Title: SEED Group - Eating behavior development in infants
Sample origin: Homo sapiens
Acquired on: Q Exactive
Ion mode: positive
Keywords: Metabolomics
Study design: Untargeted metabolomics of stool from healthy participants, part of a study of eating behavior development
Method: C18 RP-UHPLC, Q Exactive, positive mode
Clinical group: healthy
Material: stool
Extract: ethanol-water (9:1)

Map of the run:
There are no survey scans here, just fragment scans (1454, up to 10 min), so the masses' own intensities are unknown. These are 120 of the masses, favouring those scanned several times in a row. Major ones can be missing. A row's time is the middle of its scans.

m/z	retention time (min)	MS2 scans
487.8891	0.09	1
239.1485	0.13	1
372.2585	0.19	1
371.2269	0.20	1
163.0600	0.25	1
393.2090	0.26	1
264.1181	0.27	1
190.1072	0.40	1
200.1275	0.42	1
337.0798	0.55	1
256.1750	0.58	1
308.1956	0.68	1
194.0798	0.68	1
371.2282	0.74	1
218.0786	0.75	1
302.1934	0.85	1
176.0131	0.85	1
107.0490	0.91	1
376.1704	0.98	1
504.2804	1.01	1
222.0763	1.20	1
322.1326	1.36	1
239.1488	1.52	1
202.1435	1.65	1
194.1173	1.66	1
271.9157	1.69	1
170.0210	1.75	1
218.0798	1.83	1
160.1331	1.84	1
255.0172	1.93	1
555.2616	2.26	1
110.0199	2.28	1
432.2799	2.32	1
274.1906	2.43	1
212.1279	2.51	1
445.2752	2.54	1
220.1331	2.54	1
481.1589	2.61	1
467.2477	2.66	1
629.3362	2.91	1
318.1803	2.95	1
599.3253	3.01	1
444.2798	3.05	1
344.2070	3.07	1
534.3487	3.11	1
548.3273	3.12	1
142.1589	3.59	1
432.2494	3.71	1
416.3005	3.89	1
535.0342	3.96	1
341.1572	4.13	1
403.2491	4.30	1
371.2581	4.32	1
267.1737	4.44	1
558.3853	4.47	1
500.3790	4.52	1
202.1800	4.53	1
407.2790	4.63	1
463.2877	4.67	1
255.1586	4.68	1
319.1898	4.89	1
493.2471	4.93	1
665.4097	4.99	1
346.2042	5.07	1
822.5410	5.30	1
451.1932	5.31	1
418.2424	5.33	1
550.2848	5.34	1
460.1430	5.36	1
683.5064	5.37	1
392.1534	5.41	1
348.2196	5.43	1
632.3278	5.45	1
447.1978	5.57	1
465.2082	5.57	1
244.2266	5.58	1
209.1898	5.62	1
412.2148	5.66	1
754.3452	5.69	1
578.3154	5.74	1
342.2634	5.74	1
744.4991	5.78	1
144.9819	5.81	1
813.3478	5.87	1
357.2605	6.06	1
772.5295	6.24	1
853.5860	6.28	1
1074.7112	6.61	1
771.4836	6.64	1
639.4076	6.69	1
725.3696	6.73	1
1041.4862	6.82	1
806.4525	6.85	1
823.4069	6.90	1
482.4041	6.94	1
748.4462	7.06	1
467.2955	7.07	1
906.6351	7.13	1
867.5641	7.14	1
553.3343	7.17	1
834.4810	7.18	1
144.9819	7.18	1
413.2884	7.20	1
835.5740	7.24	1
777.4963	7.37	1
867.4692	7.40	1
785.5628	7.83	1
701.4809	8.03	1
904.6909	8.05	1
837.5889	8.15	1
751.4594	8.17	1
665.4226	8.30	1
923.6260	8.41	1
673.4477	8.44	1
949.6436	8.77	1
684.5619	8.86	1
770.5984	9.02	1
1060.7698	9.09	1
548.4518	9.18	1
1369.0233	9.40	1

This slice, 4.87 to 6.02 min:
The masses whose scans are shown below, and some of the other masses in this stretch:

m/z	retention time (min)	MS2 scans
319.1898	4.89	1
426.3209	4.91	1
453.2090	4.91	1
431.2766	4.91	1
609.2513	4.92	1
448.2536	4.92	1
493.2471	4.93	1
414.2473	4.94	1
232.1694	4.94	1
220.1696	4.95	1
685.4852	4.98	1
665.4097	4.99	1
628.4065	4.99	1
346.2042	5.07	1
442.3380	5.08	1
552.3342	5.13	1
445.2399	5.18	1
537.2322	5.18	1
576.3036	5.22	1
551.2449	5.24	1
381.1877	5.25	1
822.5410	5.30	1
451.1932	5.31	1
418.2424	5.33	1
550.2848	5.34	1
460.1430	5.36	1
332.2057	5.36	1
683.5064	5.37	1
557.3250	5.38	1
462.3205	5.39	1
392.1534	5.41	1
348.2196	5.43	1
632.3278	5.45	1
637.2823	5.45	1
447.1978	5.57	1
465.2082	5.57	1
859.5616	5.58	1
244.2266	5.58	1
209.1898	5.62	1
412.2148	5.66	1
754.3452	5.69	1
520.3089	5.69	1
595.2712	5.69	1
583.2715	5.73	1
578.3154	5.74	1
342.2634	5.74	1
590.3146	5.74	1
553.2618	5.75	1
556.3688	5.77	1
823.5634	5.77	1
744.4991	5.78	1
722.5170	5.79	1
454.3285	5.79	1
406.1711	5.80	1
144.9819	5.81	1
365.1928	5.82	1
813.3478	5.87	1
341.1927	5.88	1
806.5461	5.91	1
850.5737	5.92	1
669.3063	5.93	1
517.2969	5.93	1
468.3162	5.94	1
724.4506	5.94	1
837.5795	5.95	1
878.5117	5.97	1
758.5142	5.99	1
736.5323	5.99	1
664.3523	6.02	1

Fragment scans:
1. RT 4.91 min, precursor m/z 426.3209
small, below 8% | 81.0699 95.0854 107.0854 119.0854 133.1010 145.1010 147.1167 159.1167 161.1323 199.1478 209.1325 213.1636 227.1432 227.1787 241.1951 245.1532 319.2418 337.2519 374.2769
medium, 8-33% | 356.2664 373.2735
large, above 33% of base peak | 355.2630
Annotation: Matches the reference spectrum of cholic acid. Formula C24H40O5, ion [M+NH4]+, structure CC(CCC(=O)O)C1CCC2C3C(O)CC4CC(O)CCC4(C)C3CC(O)C12C. (Steroids and steroid derivatives).
Fragment ions:
81.0699 C6H9+
95.0854 C7H11+
107.0854 C8H11+
119.0854 C9H11+
145.1010 C11H13+
147.1167 C11H15+
159.1167 C12H15+
161.1323 C12H17+
199.1478 C15H19+
209.1325 C16H17+
213.1636 C16H21+
227.1432 C16H19O+
227.1787 C17H23+
337.2519 C24H33O+
355.2630 C24H35O2+
373.2735 C24H37O3+

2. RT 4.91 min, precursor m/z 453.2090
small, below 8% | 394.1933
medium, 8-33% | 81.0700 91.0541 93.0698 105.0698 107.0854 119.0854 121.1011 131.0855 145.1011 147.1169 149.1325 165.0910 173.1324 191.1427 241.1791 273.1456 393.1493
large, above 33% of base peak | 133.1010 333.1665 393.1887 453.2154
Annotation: Precursor loses C2H4O2 to 393.1887, C6H12O6 to 273.1456. Small ions: 173.1324 C13H17+, 149.1325 C11H17+, 147.1169 C11H15+, 145.1011 C11H13+, 131.0855 C10H11+, 121.1011 C9H13+, 119.0854 C9H11+, 107.0854 C8H11+, 105.0698 C8H9+, 93.0698 C7H9+, 91.0541 C7H7+, 81.0700 C6H9+. Often a marker: 91.0541 (benzyl or tropylium); isomers are possible. Formula candidates: C21H34NaO9+, score 0.31. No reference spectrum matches.

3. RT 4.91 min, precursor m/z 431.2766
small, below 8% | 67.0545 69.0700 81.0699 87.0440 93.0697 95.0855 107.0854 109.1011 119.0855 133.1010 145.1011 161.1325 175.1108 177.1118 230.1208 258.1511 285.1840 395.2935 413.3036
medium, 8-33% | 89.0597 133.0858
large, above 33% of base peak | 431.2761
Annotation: Appears at about the same time as scan 1, and together they fit one molecule, C24H40O5, as [M+NH4]+ there and [M+Na]+ here. That would make the ion C24H40NaO5+.
Fragment ions:
67.0545 C5H7+
69.0700 C5H9+
81.0699 C6H9+
87.0440 C4H7O2+
93.0697 C7H9+
95.0855 C7H11+
107.0854 C8H11+
109.1011 C8H13+
119.0855 C9H11+
145.1011 C11H13+
161.1325 C12H17+
175.1108 C12H15O+
431.2761 precursor

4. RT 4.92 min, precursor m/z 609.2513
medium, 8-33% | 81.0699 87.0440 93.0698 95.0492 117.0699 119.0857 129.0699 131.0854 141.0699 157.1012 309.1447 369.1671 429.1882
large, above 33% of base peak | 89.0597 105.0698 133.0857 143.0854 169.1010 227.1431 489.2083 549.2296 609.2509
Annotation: Likely formula C28H42O13 ([M+Na]+, ion C28H42NaO13+). (p = 0.83).
Fragment ions:
81.0699 C6H9+
87.0440 C4H7O2+
89.0597 C4H9O2+
93.0698 C7H9+
95.0492 C6H7O+
105.0698 C8H9+
117.0699 C9H9+
119.0857 C9H11+
129.0699 C10H9+
131.0854 C10H11+
141.0699 C11H9+
143.0854 C11H11+
157.1012 C12H13+
169.1010 C13H13+
227.1431 C16H19O+
309.1447 C18H22NaO3+
369.1671 C20H26NaO5+
429.1882 C22H30NaO7+
489.2083 C24H34NaO9+
549.2296 C26H38NaO11+
609.2509 precursor

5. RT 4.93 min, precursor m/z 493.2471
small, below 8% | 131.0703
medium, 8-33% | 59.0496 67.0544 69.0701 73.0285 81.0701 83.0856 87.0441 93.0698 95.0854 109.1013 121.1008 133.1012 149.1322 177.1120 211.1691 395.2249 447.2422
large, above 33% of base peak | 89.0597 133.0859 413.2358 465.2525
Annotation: Precursor loses CO to 465.2525, CH2O2 to 447.2422. Small ions: 149.1322 C11H17+, 131.0703 C6H11O3+, 121.1008 C9H13+, 109.1013 C8H13+, 95.0854 C7H11+, 93.0698 C7H9+, 89.0597 C4H9O2+, 87.0441 C4H7O2+, 83.0856 C6H11+, 81.0701 C6H9+, 73.0285 C3H5O2+, 69.0701 C5H9+, 67.0544 C5H7+, 59.0496 C3H7O+. Often a marker: 89.0597 (polyethylene glycol unit); isomers are possible. Formula candidates: C24H37N4O5S+, score 0.10. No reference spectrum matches.

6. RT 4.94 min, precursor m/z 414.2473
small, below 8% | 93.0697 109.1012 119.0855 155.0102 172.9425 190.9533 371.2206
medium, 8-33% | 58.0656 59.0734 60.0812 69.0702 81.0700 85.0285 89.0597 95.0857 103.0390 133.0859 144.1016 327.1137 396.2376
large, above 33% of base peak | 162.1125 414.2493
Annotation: Likely formula C21H35NO7 ([M+H]+, ion C21H36NO7+). (p = 0.89).
Fragment ions:
58.0656 C3H8N+
60.0812 C3H10N+
69.0702 C5H9+
81.0700 C6H9+
85.0285 C4H5O2+
89.0597 C4H9O2+
93.0697 C7H9+
95.0857 C7H11+
103.0390 C4H7O3+
109.1012 C8H13+
119.0855 C9H11+
144.1016 C7H14NO2+
162.1125 C7H16NO3+
396.2376 C21H34NO6+
414.2493 precursor

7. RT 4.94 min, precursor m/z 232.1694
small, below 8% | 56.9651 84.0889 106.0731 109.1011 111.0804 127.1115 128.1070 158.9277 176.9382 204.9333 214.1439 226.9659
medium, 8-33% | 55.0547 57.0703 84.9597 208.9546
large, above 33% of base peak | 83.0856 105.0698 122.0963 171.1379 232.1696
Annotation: Tentatively N-(2-phenylethyl)cyclohexanecarboxamide, O=C(NCCc1ccccc1)C1CCCCC1 (C15H21NO, [M+H]+). (p = 0.68). Likely class: Benzene and substituted derivatives.
Fragment ions:
55.0547 C4H7+
57.0703 C4H9+
83.0856 C6H11+
105.0698 C8H9+
111.0804 C7H11O+
122.0963 C8H12N+
232.1696 precursor
Structure candidates for C15H21NO [M+H]+, most likely first:
N-(2-phenylethyl)cyclohexanecarboxamide, O=C(NCCc1ccccc1)C1CCCCC1 (68%)
N-cyclohexyl-3-phenylpropanamide, O=C(CCc1ccccc1)NC1CCCCC1 (3%)
other (29%)

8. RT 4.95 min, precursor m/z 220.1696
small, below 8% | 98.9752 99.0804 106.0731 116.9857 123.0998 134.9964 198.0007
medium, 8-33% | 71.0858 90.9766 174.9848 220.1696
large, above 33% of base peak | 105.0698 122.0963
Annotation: Likely formula C14H21NO ([M+H]+, ion C14H22NO+). (p = 0.98). Likely class: Fatty Acyls.
Fragment ions:
71.0858 C5H11+
99.0804 C6H11O+
105.0698 C8H9+
122.0963 C8H12N+
220.1696 precursor
Structure candidates for C14H21NO [M+H]+, most likely first:
3-methyl-N-(2-phenylethyl)pentanamide, CCC(C)CC(=O)NCCc1ccccc1 (13%)
Phenylethylamide 219.2, CCCCCC(=O)NCCc1ccccc1 (9%)
other (78%)

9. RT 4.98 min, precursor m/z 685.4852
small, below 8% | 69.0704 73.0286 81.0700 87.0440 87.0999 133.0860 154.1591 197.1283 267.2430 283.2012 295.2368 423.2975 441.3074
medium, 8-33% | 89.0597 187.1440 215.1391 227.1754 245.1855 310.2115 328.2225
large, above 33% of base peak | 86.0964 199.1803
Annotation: Best ion formula, uncertain: C34H65N6O8+. (p = 0.69). Likely class: Carboxylic acids and derivatives.
Fragment ions:
86.0964 C5H12N+
187.1440 C9H19N2O2+
197.1283 C10H17N2O2+
199.1803 C11H23N2O+
215.1391 C10H19N2O3+
227.1754 C12H23N2O2+
245.1855 C12H25N2O3+
267.2430 C16H31N2O+
310.2115 C16H28N3O3+
328.2225 C16H30N3O4+
441.3074 C22H41N4O5+

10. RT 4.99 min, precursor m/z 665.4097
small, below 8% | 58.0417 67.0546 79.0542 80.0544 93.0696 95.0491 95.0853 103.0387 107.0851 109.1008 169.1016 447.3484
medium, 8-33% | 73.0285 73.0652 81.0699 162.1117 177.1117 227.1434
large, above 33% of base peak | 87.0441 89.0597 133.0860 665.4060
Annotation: Formula candidates: C33H61O13+, score 0.66. The first would be C33H60O13 as [M+H]+. If C33H61O13+: peaks explained: 227.1434 C16H19O+, 177.1117 C8H17O4+, 169.1016 C13H13+, 109.1008 C8H13+, 107.0851 C8H11+, 103.0387 C4H7O3+, 95.0853 C7H11+, 95.0491 C6H7O+, 93.0696 C7H9+, 89.0597 C4H9O2+, 87.0441 C4H7O2+, 81.0699 C6H9+, 79.0542 C6H7+, 73.0652 C4H9O+, 73.0285 C3H5O2+, 67.0546 C5H7+. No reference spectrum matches.

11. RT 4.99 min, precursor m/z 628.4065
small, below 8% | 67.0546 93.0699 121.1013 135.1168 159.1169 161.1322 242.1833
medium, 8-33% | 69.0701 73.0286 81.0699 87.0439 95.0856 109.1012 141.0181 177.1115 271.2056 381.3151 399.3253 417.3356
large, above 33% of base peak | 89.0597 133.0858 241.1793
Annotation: Small ions: 161.1322 C12H17+, 159.1169 C12H15+, 135.1168 C10H15+, 121.1013 C9H13+, 109.1012 C8H13+, 95.0856 C7H11+, 93.0699 C7H9+, 89.0597 C4H9O2+, 87.0439 C4H7O2+, 81.0699 C6H9+, 73.0286 C3H5O2+, 69.0701 C5H9+, 67.0546 C5H7+. Often a marker: 89.0597 (polyethylene glycol unit); isomers are possible. No confident formula. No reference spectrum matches.

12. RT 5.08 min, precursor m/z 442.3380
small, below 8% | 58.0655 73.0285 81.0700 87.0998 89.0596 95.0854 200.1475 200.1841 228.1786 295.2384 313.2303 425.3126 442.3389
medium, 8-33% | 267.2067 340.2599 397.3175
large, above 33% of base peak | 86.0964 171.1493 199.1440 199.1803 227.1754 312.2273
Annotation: Likely formula C22H43N5O4 ([M+H]+, ion C22H44N5O4+). (p = 0.71).
Fragment ions:
58.0655 C3H8N+
86.0964 C5H12N+
171.1493 C9H19N2O+
199.1440 C10H19N2O2+
199.1803 C11H23N2O+
227.1754 C12H23N2O2+
267.2067 C15H27N2O2+
312.2273 C16H30N3O3+
340.2599 C18H34N3O3+
397.3175 C21H41N4O3+
425.3126 C22H41N4O4+
442.3389 precursor

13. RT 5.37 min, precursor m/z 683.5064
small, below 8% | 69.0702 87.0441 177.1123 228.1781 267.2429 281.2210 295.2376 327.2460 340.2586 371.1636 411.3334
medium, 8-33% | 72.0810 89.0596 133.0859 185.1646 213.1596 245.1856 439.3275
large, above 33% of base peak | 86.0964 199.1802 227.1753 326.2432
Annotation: Likely formula C35H66N6O7 ([M+H]+, ion C35H67N6O7+). (p = 0.96).
Fragment ions:
72.0810 C4H10N+
86.0964 C5H12N+
87.0441 C4H7O2+
185.1646 C10H21N2O+
199.1802 C11H23N2O+
213.1596 C11H21N2O2+
227.1753 C12H23N2O2+
245.1856 C12H25N2O3+
326.2432 C17H32N3O3+
340.2586 C18H34N3O3+
371.1636 C25H23O3+
411.3334 C22H43N4O3+
439.3275 C23H43N4O4+

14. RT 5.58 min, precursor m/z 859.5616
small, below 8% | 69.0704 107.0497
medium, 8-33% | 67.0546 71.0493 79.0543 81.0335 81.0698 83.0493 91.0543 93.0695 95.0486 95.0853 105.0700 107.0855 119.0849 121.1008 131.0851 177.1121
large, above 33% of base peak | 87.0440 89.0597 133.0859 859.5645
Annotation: Small ions: 131.0851 C10H11+, 121.1008 C9H13+, 119.0849 C9H11+, 107.0855 C8H11+, 107.0497 C7H7O+, 105.0700 C8H9+, 95.0853 C7H11+, 93.0695 C7H9+, 91.0543 C7H7+, 89.0597 C4H9O2+, 87.0440 C4H7O2+, 83.0493 C5H7O+, 81.0698 C6H9+, 81.0335 C5H5O+, 79.0543 C6H7+, 71.0493 C4H7O+, 69.0704 C5H9+, 67.0546 C5H7+. Often a marker: 89.0597 (polyethylene glycol unit); isomers are possible. No confident formula. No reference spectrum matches.

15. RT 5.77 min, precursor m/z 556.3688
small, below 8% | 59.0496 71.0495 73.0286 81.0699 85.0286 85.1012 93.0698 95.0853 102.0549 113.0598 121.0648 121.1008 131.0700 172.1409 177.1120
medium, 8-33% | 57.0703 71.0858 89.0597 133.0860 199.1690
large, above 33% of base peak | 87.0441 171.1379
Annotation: Likely formula C26H50O11 ([M+NH4]+, ion C26H54NO11+). (p = 0.93).
Fragment ions:
57.0703 C4H9+
71.0495 C4H7O+
71.0858 C5H11+
81.0699 C6H9+
85.1012 C6H13+
87.0441 C4H7O2+
89.0597 C4H9O2+
93.0698 C7H9+
95.0853 C7H11+
113.0598 C6H9O2+
121.0648 C8H9O+
131.0700 C6H11O3+
171.1379 C10H19O2+
199.1690 C12H23O2+
Structure candidates for C26H50O11 [M+NH4]+, most likely first:
CCCCCCCC(=O)OCCOCCOCCOCCOCCOCCOCCOCCOC(C)=O (10%)
CCCCC(CC)C(=O)OCCOCCOCCOCCOCCOCCOCCOCCOC(C)=O (9%)
CCCCCCCC(=O)OCCOCCOCCOCCOCCOCCOCCOCCC(=O)OC (4%)
CCCCCCCCCC(=O)OCCOCCOCCOCCOCCOCCOCCOCC(=O)O (3%)
other (74%)

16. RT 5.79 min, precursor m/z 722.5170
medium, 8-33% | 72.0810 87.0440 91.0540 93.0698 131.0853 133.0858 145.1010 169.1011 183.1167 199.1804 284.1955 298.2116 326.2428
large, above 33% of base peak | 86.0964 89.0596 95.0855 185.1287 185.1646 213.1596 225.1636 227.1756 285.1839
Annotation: Small ions: 169.1011 C13H13+, 145.1010 C11H13+, 131.0853 C10H11+, 95.0855 C7H11+, 93.0698 C7H9+, 91.0540 C7H7+, 89.0596 C4H9O2+, 87.0440 C4H7O2+, 86.0964 C5H12N+, 72.0810 C4H10N+. Often a marker: 91.0540 (benzyl or tropylium), 89.0596 (polyethylene glycol unit), 86.0964 (leucine or isoleucine immonium); isomers are possible. No confident formula. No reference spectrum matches.

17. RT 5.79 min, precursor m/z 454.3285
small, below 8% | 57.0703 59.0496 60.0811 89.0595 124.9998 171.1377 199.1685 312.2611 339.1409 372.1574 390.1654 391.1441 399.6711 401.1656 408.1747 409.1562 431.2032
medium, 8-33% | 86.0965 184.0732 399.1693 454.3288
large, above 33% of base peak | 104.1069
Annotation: A weak lead: LPC O-14:0, C22H48NO6P, [M+H]+. (p = 0.51).
Fragment ions:
86.0965 C5H12N+
104.1069 C5H14NO+
124.9998 C2H6O4P+
171.1377 C10H19O2+
184.0732 C5H15NO4P+
454.3288 precursor

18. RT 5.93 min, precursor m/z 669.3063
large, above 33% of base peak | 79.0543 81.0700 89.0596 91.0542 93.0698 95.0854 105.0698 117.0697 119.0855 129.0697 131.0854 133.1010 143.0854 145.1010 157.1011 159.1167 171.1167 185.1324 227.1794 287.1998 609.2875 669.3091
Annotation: Precursor loses C2H4O2 to 609.2875. Small ions: 171.1167 C13H15+, 159.1167 C12H15+, 157.1011 C12H13+, 145.1010 C11H13+, 143.0854 C11H11+, 131.0854 C10H11+, 129.0697 C10H9+, 119.0855 C9H11+, 117.0697 C9H9+, 105.0698 C8H9+, 95.0854 C7H11+, 93.0698 C7H9+, 91.0542 C7H7+, 89.0596 C4H9O2+, 81.0700 C6H9+, 79.0543 C6H7+. Often a marker: 91.0542 (benzyl or tropylium), 89.0596 (polyethylene glycol unit); isomers are possible. Formula candidates: C28H49N2O16+, score 0.43; C40H45O9+, score 0.12. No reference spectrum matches.

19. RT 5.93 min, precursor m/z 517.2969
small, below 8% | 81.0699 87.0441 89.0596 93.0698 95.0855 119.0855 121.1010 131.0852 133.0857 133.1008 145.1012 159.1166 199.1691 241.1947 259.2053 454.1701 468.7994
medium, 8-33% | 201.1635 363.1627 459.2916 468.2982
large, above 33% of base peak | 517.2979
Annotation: [M+Na]+ of C24H46O10; a weak lead is CCCCCCCCCC(=O)OCCOCCOCCOCCOCCOCCOCC(=O)O or something close to it. (p = 0.51). Likely class: Carboxylic acids and derivatives. A better scan would help confirm this.
Fragment ions:
81.0699 C6H9+
87.0441 C4H7O2+
89.0596 C4H9O2+
93.0698 C7H9+
95.0855 C7H11+
119.0855 C9H11+
121.1010 C9H13+
131.0852 C10H11+
145.1012 C11H13+
159.1166 C12H15+
199.1691 C12H23O2+
201.1635 C15H21+
241.1947 C18H25+
259.2053 C18H27O+
363.1627 C14H28NaO9+
459.2916 C22H44NaO8+
517.2979 precursor
Structure candidates for C24H46O10 [M+Na]+, most likely first:
CCCCCCCCCC(=O)OCCOCCOCCOCCOCCOCCOCC(=O)O (37%)
other (63%)

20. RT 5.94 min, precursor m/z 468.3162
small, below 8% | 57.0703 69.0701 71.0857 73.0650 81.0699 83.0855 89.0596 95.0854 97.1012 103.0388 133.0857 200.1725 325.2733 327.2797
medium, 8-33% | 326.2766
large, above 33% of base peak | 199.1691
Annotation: Likely formula C22H42O9 ([M+NH4]+, ion C22H46NO9+). (p = 0.95). Likely class: Carboxylic acids and derivatives.
Fragment ions:
89.0596 C4H9O2+
103.0388 C4H7O3+
199.1691 C12H23O2+
325.2733 C20H37O3+
Structure candidates for C22H42O9 [M+NH4]+, most likely first:
CCCCCCCCCC(=O)OCCOCCOCCOCCOCCOCC(=O)O (50%)
other (50%)

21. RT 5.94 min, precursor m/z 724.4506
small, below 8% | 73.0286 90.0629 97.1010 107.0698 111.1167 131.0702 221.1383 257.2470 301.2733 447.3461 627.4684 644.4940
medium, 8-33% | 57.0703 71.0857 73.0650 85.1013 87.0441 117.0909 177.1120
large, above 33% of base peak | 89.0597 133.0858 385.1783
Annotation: [M+NH4]+ of C32H66O14S; a weak lead is CCCCCCCCCCCCOCCOCCOCCOCCOCCOCCOCCOCCOCCOCCOS(=O)(=O)O or something close to it. (p = 0.60). Likely class: Organic sulfuric acids and derivatives.
Fragment ions:
57.0703 C4H9+
71.0857 C5H11+
73.0650 C4H9O+
85.1013 C6H13+
87.0441 C4H7O2+
89.0597 C4H9O2+
117.0909 C6H13O2+
177.1120 C8H17O4+
257.2470 C16H33O2+

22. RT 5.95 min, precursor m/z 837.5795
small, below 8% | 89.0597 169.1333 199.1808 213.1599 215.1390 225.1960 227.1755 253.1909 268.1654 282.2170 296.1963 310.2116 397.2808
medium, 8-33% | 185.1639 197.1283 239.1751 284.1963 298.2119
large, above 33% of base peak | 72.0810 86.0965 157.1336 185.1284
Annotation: Small ions: 157.1336 C8H17N2O+, 86.0965 C5H12N+, 72.0810 C4H10N+. Often a marker: 86.0965 (leucine or isoleucine immonium); isomers are possible. No confident formula. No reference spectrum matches.

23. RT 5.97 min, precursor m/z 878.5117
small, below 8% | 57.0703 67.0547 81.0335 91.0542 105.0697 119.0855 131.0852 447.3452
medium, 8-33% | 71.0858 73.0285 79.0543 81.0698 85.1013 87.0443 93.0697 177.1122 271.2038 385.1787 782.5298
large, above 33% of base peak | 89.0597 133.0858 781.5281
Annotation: Small ions: 131.0852 C10H11+, 105.0697 C8H9+, 93.0697 C7H9+, 91.0542 C7H7+, 89.0597 C4H9O2+, 87.0443 C4H7O2+, 85.1013 C6H13+, 81.0698 C6H9+, 79.0543 C6H7+, 73.0285 C3H5O2+, 71.0858 C5H11+, 67.0547 C5H7+. Often a marker: 89.0597 (polyethylene glycol unit); isomers are possible. No confident formula. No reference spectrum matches.

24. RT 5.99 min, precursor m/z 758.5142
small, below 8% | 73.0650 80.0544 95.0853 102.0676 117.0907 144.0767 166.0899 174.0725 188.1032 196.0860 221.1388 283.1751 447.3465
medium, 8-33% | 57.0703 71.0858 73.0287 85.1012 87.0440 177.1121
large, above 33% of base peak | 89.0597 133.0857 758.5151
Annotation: Small ions: 144.0767 C5H10N3O2+, 117.0907 C6H13O2+, 95.0853 C7H11+, 89.0597 C4H9O2+, 87.0440 C4H7O2+, 85.1012 C6H13+, 73.0650 C4H9O+, 73.0287 C3H5O2+, 71.0858 C5H11+, 57.0703 C4H9+. Often a marker: 89.0597 (polyethylene glycol unit); isomers are possible. No confident formula. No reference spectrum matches.

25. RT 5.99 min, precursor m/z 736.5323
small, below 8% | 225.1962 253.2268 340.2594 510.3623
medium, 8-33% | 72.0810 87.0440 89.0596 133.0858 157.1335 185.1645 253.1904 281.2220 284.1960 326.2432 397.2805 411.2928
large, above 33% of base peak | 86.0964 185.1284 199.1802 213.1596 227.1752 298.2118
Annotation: Small ions: 157.1335 C8H17N2O+, 89.0596 C4H9O2+, 87.0440 C4H7O2+, 86.0964 C5H12N+, 72.0810 C4H10N+. Often a marker: 89.0596 (polyethylene glycol unit), 86.0964 (leucine or isoleucine immonium); isomers are possible. No confident formula. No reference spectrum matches.

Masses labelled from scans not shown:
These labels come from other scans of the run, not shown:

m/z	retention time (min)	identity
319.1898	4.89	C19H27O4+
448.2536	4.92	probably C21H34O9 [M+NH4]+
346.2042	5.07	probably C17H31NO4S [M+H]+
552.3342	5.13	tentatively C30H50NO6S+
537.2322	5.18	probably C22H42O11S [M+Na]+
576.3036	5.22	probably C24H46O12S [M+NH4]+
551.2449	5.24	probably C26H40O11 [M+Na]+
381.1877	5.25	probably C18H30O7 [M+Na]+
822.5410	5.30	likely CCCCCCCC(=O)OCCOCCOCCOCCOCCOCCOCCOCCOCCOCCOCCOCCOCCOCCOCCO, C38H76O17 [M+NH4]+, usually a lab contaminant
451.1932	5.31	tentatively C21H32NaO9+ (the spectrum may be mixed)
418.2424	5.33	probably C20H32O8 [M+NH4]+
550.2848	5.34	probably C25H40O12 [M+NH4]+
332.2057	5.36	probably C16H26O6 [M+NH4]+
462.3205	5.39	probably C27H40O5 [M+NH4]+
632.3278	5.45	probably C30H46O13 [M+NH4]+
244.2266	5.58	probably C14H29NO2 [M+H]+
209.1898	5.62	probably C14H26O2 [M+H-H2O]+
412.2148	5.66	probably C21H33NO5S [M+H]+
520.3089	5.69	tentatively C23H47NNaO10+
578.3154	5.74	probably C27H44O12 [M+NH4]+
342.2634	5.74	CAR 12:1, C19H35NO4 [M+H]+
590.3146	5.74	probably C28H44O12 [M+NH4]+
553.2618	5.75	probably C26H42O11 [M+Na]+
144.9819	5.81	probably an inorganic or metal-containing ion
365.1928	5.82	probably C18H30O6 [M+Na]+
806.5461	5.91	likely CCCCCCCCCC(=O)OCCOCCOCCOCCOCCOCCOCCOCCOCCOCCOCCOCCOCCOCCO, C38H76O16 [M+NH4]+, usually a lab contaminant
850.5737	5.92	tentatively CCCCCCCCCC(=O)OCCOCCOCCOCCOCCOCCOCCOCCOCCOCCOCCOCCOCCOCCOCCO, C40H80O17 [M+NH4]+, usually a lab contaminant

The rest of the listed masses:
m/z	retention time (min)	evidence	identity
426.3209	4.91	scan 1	putatively cholic acid, C24H40O5 [M+NH4]+
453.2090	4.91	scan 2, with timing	probably [M+Na]+ of the molecule that gives 448.2536 (C21H34O9)
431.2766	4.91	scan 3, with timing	probably [M+Na]+ of the molecule that gives 426.3209 (putatively cholic acid)
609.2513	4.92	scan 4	probably C28H42O13 [M+Na]+
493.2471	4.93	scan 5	no label
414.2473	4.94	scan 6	probably C21H35NO7 [M+H]+
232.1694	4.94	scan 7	tentatively N-(2-phenylethyl)cyclohexanecarboxamide, C15H21NO [M+H]+
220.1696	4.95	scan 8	probably C14H21NO [M+H]+
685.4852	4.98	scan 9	tentatively C34H65N6O8+
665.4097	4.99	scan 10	no label
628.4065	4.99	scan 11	no label
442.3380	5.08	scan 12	probably C22H43N5O4 [M+H]+
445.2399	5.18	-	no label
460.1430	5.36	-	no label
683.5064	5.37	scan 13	probably C35H66N6O7 [M+H]+
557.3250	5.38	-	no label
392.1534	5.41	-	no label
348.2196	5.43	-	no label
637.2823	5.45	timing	probably [M+Na]+ of the molecule that gives 632.3278 (C30H46O13)
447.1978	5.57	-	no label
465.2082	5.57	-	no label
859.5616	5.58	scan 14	no label
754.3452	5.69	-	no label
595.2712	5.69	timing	probably [M+Na]+ of the molecule that gives 590.3146 (C28H44O12)
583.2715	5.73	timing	probably [M+Na]+ of the molecule that gives 578.3154 (C27H44O12)
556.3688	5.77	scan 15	probably C26H50O11 [M+NH4]+
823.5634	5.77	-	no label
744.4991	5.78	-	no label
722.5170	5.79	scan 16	no label
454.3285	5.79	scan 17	tentatively LPC O-14:0, C22H48NO6P [M+H]+
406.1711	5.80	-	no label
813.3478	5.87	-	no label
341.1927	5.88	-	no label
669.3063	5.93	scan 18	no label
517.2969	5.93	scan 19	tentatively CCCCCCCCCC(=O)OCCOCCOCCOCCOCCOCCOCC(=O)O or an isomer, C24H46O10 [M+Na]+, usually a lab contaminant
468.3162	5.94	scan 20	probably C22H42O9 [M+NH4]+
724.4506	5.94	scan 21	tentatively CCCCCCCCCCCCOCCOCCOCCOCCOCCOCCOCCOCCOCCOCCOS(=O)(=O)O or an isomer, C32H66O14S [M+NH4]+, usually a lab contaminant
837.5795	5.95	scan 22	no label
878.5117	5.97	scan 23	no label
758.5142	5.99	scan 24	no label
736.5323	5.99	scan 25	no label
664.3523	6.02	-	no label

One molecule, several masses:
- At 4.91 min, 2 masses probably come from one molecule, putatively cholic acid (C24H40O5): 426.3209 [M+NH4]+ and 431.2766 [M+Na]+.
- At 4.92 min, 2 masses probably come from one molecule, C21H34O9: 448.2536 [M+NH4]+ and 453.2090 [M+Na]+.
- At 5.45 min, 2 masses probably come from one molecule, C30H46O13: 632.3278 [M+NH4]+ and 637.2823 [M+Na]+.
- At 5.74 min, 2 masses probably come from one molecule, C27H44O12: 578.3154 [M+NH4]+ and 583.2715 [M+Na]+.
- At 5.74 min, 2 masses probably come from one molecule, C28H44O12: 590.3146 [M+NH4]+ and 595.2712 [M+Na]+.